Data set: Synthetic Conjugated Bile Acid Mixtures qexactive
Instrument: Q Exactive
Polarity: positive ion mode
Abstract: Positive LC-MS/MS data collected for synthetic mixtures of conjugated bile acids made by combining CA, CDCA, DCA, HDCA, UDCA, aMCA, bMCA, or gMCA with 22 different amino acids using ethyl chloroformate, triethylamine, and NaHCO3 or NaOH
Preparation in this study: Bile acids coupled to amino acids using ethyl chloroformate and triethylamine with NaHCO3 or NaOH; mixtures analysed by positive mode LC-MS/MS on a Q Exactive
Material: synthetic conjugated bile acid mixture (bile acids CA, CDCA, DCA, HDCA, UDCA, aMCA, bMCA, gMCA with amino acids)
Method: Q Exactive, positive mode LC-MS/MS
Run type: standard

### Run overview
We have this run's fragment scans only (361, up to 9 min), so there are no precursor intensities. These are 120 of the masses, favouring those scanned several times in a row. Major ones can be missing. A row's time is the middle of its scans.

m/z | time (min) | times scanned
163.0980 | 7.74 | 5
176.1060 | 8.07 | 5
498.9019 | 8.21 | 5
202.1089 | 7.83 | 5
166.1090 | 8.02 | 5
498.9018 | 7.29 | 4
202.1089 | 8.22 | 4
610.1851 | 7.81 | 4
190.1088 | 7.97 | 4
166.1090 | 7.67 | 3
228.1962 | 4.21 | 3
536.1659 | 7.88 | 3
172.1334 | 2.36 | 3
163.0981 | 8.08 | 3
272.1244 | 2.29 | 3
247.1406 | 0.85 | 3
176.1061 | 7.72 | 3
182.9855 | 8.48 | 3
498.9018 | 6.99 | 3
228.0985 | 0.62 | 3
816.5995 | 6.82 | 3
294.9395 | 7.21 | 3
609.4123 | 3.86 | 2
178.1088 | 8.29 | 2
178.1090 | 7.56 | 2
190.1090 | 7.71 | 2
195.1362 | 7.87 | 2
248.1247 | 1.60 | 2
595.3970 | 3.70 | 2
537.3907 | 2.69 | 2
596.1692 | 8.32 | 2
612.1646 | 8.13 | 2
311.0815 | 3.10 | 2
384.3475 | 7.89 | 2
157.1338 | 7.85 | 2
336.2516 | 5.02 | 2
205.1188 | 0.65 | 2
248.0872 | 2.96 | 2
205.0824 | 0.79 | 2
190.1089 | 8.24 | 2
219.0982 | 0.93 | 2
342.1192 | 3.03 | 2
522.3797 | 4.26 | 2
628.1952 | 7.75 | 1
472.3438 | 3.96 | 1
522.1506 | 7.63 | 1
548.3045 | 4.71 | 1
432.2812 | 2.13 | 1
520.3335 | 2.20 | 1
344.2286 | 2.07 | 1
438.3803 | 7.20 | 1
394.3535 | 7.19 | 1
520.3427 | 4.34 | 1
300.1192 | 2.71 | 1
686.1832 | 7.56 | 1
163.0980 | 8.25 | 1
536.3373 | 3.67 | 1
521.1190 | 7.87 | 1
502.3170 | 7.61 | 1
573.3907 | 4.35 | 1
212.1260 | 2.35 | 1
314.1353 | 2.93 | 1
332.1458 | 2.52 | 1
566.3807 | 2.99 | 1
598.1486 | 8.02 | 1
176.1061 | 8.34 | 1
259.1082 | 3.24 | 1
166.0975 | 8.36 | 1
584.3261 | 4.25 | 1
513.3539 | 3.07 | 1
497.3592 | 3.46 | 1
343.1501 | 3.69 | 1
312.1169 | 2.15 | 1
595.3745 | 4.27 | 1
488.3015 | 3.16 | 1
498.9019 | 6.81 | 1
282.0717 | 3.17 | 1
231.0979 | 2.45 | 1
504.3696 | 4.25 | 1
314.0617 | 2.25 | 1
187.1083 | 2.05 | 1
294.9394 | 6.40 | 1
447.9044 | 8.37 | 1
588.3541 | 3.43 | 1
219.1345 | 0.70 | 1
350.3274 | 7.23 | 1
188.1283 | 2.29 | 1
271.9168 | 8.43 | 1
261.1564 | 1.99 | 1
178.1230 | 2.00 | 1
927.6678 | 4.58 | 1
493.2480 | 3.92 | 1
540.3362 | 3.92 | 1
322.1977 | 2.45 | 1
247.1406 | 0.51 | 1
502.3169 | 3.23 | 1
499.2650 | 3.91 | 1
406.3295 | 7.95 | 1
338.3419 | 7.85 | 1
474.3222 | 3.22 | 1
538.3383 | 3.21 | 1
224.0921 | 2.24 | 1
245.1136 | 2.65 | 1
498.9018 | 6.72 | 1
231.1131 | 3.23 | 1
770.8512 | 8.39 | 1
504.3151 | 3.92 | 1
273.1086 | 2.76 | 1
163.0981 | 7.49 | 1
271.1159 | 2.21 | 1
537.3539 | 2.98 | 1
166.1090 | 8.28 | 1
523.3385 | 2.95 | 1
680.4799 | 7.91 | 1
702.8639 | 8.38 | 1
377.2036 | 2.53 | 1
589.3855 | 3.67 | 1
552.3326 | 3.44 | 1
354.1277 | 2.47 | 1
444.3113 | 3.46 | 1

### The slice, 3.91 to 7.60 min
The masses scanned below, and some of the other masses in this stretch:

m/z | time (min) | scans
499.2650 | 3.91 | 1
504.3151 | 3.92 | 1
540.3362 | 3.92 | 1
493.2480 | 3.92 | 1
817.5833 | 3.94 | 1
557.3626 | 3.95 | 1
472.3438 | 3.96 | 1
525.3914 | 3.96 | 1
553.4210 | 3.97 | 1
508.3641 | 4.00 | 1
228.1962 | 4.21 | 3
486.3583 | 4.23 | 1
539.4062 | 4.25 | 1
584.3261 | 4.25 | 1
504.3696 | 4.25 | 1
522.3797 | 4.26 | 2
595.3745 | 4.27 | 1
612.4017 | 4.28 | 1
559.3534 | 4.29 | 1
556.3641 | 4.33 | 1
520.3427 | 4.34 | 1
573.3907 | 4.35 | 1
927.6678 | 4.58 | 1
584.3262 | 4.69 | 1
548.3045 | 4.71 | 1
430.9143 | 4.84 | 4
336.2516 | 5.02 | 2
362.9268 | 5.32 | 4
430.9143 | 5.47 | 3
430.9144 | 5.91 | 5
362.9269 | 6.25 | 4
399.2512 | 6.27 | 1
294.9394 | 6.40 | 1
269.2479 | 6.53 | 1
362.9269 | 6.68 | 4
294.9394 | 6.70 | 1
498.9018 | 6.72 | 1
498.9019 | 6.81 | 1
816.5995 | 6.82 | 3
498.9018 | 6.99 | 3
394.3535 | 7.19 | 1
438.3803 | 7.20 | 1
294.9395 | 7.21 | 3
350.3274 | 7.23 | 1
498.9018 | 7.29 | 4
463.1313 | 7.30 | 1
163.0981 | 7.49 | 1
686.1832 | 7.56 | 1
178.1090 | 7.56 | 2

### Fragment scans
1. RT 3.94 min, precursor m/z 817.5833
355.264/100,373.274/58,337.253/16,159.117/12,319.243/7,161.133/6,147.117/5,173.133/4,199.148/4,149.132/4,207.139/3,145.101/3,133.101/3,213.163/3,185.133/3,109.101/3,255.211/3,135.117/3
Assigned ions: 373.274 C24H37O3+, 355.264 C24H35O2+. Ion formula C48H81O10+; adduct and structure open. Likely class: Steroids and steroid derivatives.

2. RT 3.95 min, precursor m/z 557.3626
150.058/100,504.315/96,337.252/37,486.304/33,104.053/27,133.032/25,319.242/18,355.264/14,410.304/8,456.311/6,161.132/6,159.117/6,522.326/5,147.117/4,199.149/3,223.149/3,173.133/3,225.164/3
C29H53N2O6S+; most likely C29H49NO6S as [M+NH4]+. No structure assigned. Likely class: Steroids and steroid derivatives.
Possible structures for C29H49NO6S [M+NH4]+ (probability): Met-bMCA, CSCCC(NC(=O)CCC(C)C1CCC2C3C(O)C(O)C4CC(O)CCC4(C)C3CCC12C)C(=O)O (in silico) (0.18); other (0.82)

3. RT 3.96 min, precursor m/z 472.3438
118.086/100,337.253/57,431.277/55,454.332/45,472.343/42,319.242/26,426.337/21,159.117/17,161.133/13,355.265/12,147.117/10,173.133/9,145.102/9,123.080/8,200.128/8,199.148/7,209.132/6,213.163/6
The ion is best explained as C29H46NO4+.

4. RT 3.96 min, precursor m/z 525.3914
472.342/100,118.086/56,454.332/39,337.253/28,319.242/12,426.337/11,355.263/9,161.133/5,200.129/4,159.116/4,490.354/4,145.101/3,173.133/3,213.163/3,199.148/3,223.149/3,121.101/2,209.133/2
Assigned product ions: 472.342 C29H46NO4+, 454.332 C29H44NO3+, 118.086 C5H12NO2+. C29H53N2O6+; most likely C29H49NO6 as [M+NH4]+. No structure assigned. Likely class: Steroids and steroid derivatives.
Possible structures for C29H49NO6 [M+NH4]+ (probability): Val-gMCA, CC(C)C(NC(=O)CCC(C)C1CCC2C3C(O)C(O)C4CC(O)CCC4(C)C3CCC12C)C(=O)O (in silico) (0.19); other (0.81)

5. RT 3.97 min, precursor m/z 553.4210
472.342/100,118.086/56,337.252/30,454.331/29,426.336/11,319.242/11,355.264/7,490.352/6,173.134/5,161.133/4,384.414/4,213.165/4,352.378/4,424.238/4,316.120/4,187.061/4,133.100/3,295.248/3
Small ions: 118.086 C5H12NO2+. Formula candidates: C31H57N2O6+ 0.22.

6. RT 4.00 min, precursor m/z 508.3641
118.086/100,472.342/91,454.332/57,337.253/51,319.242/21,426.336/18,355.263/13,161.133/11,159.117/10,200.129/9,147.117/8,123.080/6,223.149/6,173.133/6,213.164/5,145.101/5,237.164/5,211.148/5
Appears at about the same time as scan 4, and the two masses fit one molecule, C29H49NO6, as [M+NH4]+ there and [M+H]+ here. The ion is then C29H50NO6+.

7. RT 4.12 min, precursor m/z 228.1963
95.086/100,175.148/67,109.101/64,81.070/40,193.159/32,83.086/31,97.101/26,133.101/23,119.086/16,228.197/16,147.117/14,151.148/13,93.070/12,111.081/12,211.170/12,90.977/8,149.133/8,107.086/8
Ion formula C13H26NO2+; adduct and structure open. Likely class: Fatty Acyls.

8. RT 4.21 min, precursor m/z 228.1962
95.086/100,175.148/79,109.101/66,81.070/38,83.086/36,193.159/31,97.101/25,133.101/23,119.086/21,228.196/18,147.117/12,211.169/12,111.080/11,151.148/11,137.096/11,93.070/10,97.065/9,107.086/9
Assigned ions: 175.148 C13H19+, 109.101 C8H13+, 95.086 C7H11+. Ion formula C13H26NO2+; adduct and structure open. Likely class: Fatty Acyls.

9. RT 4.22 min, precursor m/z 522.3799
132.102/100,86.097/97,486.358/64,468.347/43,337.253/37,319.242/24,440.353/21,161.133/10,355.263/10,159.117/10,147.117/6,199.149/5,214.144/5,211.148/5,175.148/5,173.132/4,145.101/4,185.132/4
C30H52NO6+; most likely C30H51NO6 as [M+H]+. No structure assigned. Likely class: Steroids and steroid derivatives.
Possible structures for C30H51NO6 [M+H]+ (probability): CC(C)CC(NC(=O)CCC(C)C1CCC2C3C(O)C(O)C4CC(O)CCC4(C)C3CCC12C)C(=O)O (in silico) (0.20); Ile/Leu-gMCA, CCC(C)C(NC(=O)CCC(C)C1CCC2C3C(O)C(O)C4CC(O)CCC4(C)C3CCC12C)C(=O)O (in silico) (0.03); other (0.77)

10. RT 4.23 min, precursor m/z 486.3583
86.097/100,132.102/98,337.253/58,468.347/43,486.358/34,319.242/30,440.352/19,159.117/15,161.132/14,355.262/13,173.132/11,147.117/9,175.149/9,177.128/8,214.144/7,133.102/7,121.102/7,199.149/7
Elutes with scan 9, and together they fit one molecule, C30H51NO6, as [M+H]+ there and [M+H-2H2O]+ here. So this ion is probably C30H48NO4+.

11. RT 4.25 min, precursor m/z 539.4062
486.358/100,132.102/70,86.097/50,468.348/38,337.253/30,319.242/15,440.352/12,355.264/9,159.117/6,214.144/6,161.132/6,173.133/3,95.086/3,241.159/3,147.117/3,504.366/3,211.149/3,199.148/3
Appears at about the same time as scan 9, and together they fit one molecule, C30H51NO6, as [M+H]+ there and [M+NH4]+ here. [M+NH4]+ of C30H51NO6; probably Leucocholic acid, CC(C)CC(NC(=O)CCC(C)C1CCC2C3C(O)CC4CC(O)CCC4(C)C3CC(O)C12C)C(=O)O or a near isomer. Likely class: Steroids and steroid derivatives.

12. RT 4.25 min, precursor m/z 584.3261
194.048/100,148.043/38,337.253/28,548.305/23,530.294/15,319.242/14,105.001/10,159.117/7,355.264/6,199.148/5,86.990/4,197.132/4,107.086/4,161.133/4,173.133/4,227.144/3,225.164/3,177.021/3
Fragment formulas: 194.048 C6H12NO4S+, 148.043 C5H10NO2S+. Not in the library, but it fragments like Met-bMCA (CSCCC(NC(=O)CCC(C)C1CCC2C3C(O)C(O)C4CC(O)CCC4(C)C3CCC12C)C(=O)O) offset by +43.9898 = +CO2. So [M+H]+ of C30H49NO8S. Likely change: a carboxyl group added. Treat the relationship as a lead only.

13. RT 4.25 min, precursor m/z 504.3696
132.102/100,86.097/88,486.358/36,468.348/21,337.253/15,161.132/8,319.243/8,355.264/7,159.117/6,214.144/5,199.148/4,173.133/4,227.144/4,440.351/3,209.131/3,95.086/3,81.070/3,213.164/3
Elutes with scan 11, and together they fit one molecule, C30H51NO6, as [M+NH4]+ there and [M+H-H2O]+ here. The ion is then C30H50NO5+.
Possible structures for C30H49NO5 [M+H]+ (probability): 7-oxoisoleucinolithocholic acid, CCC(C)C(NC(=O)CCC(C)C1CCC2C3C(=O)CC4CC(O)CCC4(C)C3CCC12C)C(=O)O (0.24); 7-oxoleucinolithocholic acid, CC(C)CC(NC(=O)CCC(C)C1CCC2C3C(=O)CC4CC(O)CCC4(C)C3CCC12C)C(=O)O (0.15); other (0.61)

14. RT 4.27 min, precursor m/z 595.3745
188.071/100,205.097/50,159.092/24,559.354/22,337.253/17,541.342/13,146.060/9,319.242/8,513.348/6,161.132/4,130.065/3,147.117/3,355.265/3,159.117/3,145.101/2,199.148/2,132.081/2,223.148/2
C35H51N2O6+; most likely C35H50N2O6 as [M+H]+. No structure assigned.

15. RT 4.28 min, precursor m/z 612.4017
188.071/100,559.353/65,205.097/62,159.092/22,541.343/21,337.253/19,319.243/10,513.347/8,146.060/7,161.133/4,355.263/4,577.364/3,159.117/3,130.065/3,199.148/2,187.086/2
Elutes with scan 14, and the two masses fit one molecule, C35H50N2O6, as [M+H]+ there and [M+NH4]+ here. So this ion is probably C35H54N3O6+.
Possible structures for C35H50N2O6 [M+NH4]+ (probability): Trp-CA, CC(CCC(=O)NC(Cc1c[nH]c2ccccc12)C(=O)O)C1CCC2C3C(O)CC4CC(O)CCC4(C)C3CC(O)C12C (0.22); Trp-bMCA, CC(CCC(=O)NC(Cc1c[nH]c2ccccc12)C(=O)O)C1CCC2C3C(O)C(O)C4CC(O)CCC4(C)C3CCC12C (in silico) (0.13); other (0.65)

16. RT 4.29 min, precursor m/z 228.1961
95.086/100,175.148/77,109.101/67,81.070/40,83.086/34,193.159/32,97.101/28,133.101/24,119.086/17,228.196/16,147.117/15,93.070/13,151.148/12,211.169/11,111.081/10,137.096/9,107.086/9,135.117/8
Fragment formulas: 175.148 C13H19+, 109.101 C8H13+, 95.086 C7H11+, 81.070 C6H9+. Ion formula C13H26NO2+; adduct and structure open. Likely class: Fatty Acyls.

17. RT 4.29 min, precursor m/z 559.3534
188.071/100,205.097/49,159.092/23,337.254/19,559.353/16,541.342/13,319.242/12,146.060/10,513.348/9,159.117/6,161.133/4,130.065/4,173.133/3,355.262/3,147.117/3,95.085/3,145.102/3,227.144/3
Comes out with scan 14, and the two masses fit one molecule, C35H50N2O6, as [M+H]+ there and [M+H-2H2O]+ here. The ion is then C35H47N2O4+.

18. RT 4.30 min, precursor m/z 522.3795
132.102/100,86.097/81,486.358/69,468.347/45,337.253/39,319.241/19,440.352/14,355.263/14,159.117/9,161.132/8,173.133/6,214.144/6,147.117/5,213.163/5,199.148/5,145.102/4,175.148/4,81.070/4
Elutes with scan 11, and together they fit one molecule, C30H51NO6, as [M+NH4]+ there and [M+H]+ here. So this ion is probably C30H52NO6+.
Possible structures for C30H51NO6 [M+H]+ (probability): CC(C)CC(NC(=O)CCC(C)C1CCC2C3C(O)C(O)C4CC(O)CCC4(C)C3CCC12C)C(=O)O (in silico) (0.20); Ile/Leu-gMCA, CCC(C)C(NC(=O)CCC(C)C1CCC2C3C(O)C(O)C4CC(O)CCC4(C)C3CCC12C)C(=O)O (in silico) (0.03); other (0.77)

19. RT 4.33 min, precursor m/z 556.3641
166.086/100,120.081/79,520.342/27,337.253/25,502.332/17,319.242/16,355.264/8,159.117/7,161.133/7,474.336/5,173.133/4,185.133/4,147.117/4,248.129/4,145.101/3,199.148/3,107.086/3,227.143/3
Peaks explained: 520.342 C33H46NO4+, 337.253 C24H33O+, 166.086 C9H12NO2+, 120.081 C8H10N+. Phe-CA, CC(CCC(=O)NC(Cc1ccccc1)C(=O)O)C1CCC2C3C(O)CC4CC(O)CCC4(C)C3CC(O)C12C or a close isomer (C33H49NO6, [M+H]+). Likely class: Steroids and steroid derivatives.

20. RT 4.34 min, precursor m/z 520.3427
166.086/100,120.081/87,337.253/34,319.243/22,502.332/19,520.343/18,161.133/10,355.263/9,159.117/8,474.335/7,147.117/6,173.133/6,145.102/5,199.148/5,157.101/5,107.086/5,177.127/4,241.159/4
Appears at about the same time as scan 19, and the two masses fit one molecule, C33H49NO6, as [M+H]+ there and [M+H-2H2O]+ here. The ion is then C33H46NO4+.

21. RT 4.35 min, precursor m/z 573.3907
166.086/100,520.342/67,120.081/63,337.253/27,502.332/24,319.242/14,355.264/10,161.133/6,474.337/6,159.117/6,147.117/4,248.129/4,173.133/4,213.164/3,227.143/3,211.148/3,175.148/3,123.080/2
Comes out with scan 19, and the two masses fit one molecule, C33H49NO6, as [M+H]+ there and [M+NH4]+ here. The ion is then C33H53N2O6+.
Possible structures for C33H49NO6 [M+NH4]+ (probability): Phe-CA, CC(CCC(=O)NC(Cc1ccccc1)C(=O)O)C1CCC2C3C(O)CC4CC(O)CCC4(C)C3CC(O)C12C (0.20); Phe-gMCA, CC(CCC(=O)NC(Cc1ccccc1)C(=O)O)C1CCC2C3C(O)C(O)C4CC(O)CCC4(C)C3CCC12C (in silico) (0.16); other (0.64)

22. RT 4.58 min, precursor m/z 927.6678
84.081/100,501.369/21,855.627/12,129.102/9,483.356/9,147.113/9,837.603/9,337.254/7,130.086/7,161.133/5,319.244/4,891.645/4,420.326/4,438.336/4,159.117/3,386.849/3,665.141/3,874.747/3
Best ion formula, uncertain: C54H91N2O10+.
Possible structures for C54H90N2O10 [M+H]+ (probability): CC(CCC(=O)NCCCCC(NC(=O)CCC(C)C1CCC2C3C(O)CC4CC(O)CCC4(C)C3CC(O)C12C)C(=O)O)C1CCC2C3C(O)CC4CC(O)CCC4(C)C3CC(O)C12C (0.18); CC(CCC(=O)NCCCCC(NC(=O)CCC(C)C1CCC2C3C(O)C(O)C4CC(O)CCC4(C)C3CCC12C)C(=O)O)C1CCC2C3C(O)C(O)C4CC(O)CCC4(C)C3CCC12C (in silico) (0.03); other (0.79)

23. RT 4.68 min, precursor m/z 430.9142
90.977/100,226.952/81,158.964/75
Reads as salt cluster ion.

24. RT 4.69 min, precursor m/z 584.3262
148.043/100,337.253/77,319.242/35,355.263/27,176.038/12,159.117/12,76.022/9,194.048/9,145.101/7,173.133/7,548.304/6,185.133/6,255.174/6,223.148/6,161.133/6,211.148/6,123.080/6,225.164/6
Peaks explained: 355.263 C24H35O2+, 337.253 C24H33O+, 319.242 C24H31+, 176.038 C6H10NO3S+, 159.117 C12H15+, 148.043 C5H10NO2S+. C30H50NO8S+ fits the precursor's mass; [M+H]+ of C30H49NO8S. Structure not assigned.

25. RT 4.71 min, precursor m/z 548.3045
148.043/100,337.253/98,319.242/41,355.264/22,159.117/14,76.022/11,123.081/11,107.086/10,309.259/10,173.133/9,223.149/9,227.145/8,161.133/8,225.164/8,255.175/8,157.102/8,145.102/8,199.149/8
Comes out with scan 24, and the two masses fit one molecule, C30H49NO8S, as [M+H]+ there and [M+H-2H2O]+ here. The ion is then C30H46NO6S+.

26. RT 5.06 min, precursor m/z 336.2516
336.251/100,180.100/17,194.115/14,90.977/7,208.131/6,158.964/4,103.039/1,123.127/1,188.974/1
Best ion formula, uncertain: C18H35NNaO3+. A better scan would help confirm this.
Possible structures for C18H35NO3 [M+Na]+ (probability): 9-(nonanoylamino)nonanoic Acid, CCCCCCCCC(=O)NCCCCCCCCC(=O)O (0.05); N-palmitoylglycine, CCCCCCCCCCCCCCCC(=O)NCC(=O)O (0.03); GABA-C14:0, CCCCCCCCCCCCCC(=O)NCCCC(=O)O (0.03); other (0.89)

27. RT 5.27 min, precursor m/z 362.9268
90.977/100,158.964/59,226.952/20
Reads as salt cluster ion.

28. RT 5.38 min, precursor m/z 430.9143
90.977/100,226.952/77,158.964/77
Reads as salt cluster ion.

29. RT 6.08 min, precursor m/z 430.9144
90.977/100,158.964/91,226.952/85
Reads as salt cluster ion.

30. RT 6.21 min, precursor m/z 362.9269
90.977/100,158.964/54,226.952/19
Reads as salt cluster ion.

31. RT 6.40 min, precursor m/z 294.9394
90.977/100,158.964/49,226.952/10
Reads as salt cluster ion.

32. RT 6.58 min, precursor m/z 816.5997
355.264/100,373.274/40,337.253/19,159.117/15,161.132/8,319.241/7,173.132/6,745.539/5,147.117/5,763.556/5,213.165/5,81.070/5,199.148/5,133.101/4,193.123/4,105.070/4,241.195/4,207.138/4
C48H82NO9+; most likely C48H78O9 as [M+NH4]+. No structure assigned.
Possible structures for C48H78O9 [M+NH4]+ (probability): CC(CCC(=O)OC1CCC2(C)C(C1)CC(O)C1C2CC(O)C2(C)C(C(C)CCC(=O)O)CCC12)C1CCC2C3C(O)CC4CC(O)CCC4(C)C3CC(O)C12C (0.47); CC(CCC(=O)OC(=O)CCC(C)C1CCC2C3C(O)CC4CC(O)CCC4(C)C3CC(O)C12C)C1CCC2C3C(O)CC4CC(O)CCC4(C)C3CC(O)C12C (0.09); CC(CCC(=O)O)C1CCC2C3C(O)CC4CCCC(C5CC(O)CC6CC(O)C7C8CCC(C(C)CCC(=O)O)C8(C)C(O)CC7C65C)C4(C)C3CC(O)C12C (0.04); other (0.40)

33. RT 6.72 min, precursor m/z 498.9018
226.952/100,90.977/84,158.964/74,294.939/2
Reads as salt cluster ion.

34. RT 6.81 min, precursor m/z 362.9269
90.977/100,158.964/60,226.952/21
Reads as salt cluster ion.

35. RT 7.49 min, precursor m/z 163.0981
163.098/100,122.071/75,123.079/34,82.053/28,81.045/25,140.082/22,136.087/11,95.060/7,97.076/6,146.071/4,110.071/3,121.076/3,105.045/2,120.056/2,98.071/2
Assigned ions: 122.071 C6H8N3+, 81.045 C4H5N2+. Ion formula C8H11N4+; adduct and structure open.

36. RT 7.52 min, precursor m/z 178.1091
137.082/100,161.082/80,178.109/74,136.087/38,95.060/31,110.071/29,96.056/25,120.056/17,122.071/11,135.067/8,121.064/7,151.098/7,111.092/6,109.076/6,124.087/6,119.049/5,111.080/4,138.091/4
Ion formula C8H12N5+; adduct and structure open.

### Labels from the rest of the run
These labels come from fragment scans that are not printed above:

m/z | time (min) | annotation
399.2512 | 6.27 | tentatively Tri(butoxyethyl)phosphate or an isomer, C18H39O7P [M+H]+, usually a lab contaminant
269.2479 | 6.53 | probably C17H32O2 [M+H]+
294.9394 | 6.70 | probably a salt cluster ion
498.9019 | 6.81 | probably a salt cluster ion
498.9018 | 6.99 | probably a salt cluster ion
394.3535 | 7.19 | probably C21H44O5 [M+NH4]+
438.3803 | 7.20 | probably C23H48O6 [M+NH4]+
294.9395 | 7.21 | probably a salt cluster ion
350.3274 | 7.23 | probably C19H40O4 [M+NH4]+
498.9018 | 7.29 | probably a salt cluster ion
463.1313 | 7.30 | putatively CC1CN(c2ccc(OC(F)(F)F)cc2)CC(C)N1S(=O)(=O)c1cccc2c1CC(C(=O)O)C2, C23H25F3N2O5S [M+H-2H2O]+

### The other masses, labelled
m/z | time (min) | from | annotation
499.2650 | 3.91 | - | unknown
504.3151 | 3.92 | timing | probably [M+H-2H2O]+ of the molecule that gives 557.3626 (C29H49NO6S)
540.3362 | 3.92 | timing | probably [M+H]+ of the molecule that gives 557.3626 (C29H49NO6S)
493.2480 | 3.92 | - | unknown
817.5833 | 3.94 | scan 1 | C48H81O10+
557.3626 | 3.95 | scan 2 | probably C29H49NO6S [M+NH4]+
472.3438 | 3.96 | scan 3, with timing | probably [M+H-2H2O]+ of the molecule that gives 508.3641 (C29H49NO6)
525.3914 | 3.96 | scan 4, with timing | probably [M+NH4]+ of the molecule that gives 508.3641 (C29H49NO6)
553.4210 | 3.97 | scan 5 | unknown
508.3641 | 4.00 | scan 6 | probably C29H49NO6 [M+H]+
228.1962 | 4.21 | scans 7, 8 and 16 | C13H26NO2+
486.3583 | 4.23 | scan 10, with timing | probably [M+H-2H2O]+ of the molecule that gives 539.4062 (likely Leucocholic acid or an isomer)
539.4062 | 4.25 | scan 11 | likely Leucocholic acid or an isomer, C30H51NO6 [M+NH4]+
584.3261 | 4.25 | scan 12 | probably C30H49NO8S [M+H]+
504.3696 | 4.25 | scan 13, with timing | probably [M+H-H2O]+ of the molecule that gives 539.4062 (likely Leucocholic acid or an isomer)
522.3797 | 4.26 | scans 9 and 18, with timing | probably [M+H]+ of the molecule that gives 539.4062 (likely Leucocholic acid or an isomer)
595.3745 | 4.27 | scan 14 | probably C35H50N2O6 [M+H]+
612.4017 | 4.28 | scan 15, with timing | probably [M+NH4]+ of the molecule that gives 595.3745 (C35H50N2O6)
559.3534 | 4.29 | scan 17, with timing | probably [M+H-2H2O]+ of the molecule that gives 595.3745 (C35H50N2O6)
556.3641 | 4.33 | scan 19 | Phe-CA or an isomer, C33H49NO6 [M+H]+
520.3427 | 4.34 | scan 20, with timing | probably [M+H-2H2O]+ of the molecule that gives 556.3641 (Phe-CA or an isomer)
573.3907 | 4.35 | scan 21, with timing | probably [M+NH4]+ of the molecule that gives 556.3641 (Phe-CA or an isomer)
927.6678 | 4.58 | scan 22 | tentatively C54H91N2O10+
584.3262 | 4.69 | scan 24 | probably C30H49NO8S [M+H]+
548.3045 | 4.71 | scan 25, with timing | probably [M+H-2H2O]+ of the molecule that gives 584.3262 (C30H49NO8S)
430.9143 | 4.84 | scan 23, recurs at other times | probably a salt cluster ion (perhaps background, or a peak's tail)
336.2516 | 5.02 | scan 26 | tentatively C18H35NNaO3+
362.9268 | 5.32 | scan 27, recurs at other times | probably a salt cluster ion (perhaps background, or a peak's tail)
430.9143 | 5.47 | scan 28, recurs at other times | probably a salt cluster ion (perhaps background, or a peak's tail)
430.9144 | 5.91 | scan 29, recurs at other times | probably a salt cluster ion (perhaps background, or a peak's tail)
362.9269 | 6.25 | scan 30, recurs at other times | probably a salt cluster ion (perhaps background, or a peak's tail)
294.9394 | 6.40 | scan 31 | probably a salt cluster ion
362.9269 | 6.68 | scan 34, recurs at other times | probably a salt cluster ion (perhaps background, or a peak's tail)
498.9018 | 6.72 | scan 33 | probably a salt cluster ion
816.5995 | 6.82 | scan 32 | probably C48H78O9 [M+NH4]+
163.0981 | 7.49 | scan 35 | C8H11N4+
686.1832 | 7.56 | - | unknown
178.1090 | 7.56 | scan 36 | C8H12N5+

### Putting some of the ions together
- At 3.95 min, 3 masses probably come from one molecule, C29H49NO6S: 557.3626 [M+NH4]+, 540.3362 [M+H]+ and 504.3151 [M+H-2H2O]+.
- At 4.00 min, 3 masses probably come from one molecule, C29H49NO6: 508.3641 [M+H]+, 525.3914 [M+NH4]+ and 472.3438 [M+H-2H2O]+.
- At 4.25 min, 4 masses probably come from one molecule, likely Leucocholic acid or an isomer (C30H51NO6): 539.4062 [M+NH4]+, 522.3797 [M+H]+, 504.3696 [M+H-H2O]+ and 486.3583 [M+H-2H2O]+.
- At 4.27 min, 3 masses probably come from one molecule, C35H50N2O6: 595.3745 [M+H]+, 612.4017 [M+NH4]+ and 559.3534 [M+H-2H2O]+.
- At 4.33 min, 3 masses probably come from one molecule, Phe-CA or an isomer (C33H49NO6): 556.3641 [M+H]+, 573.3907 [M+NH4]+ and 520.3427 [M+H-2H2O]+.
- At 4.69 min, 2 masses probably come from one molecule, C30H49NO8S: 584.3262 [M+H]+ and 548.3045 [M+H-2H2O]+.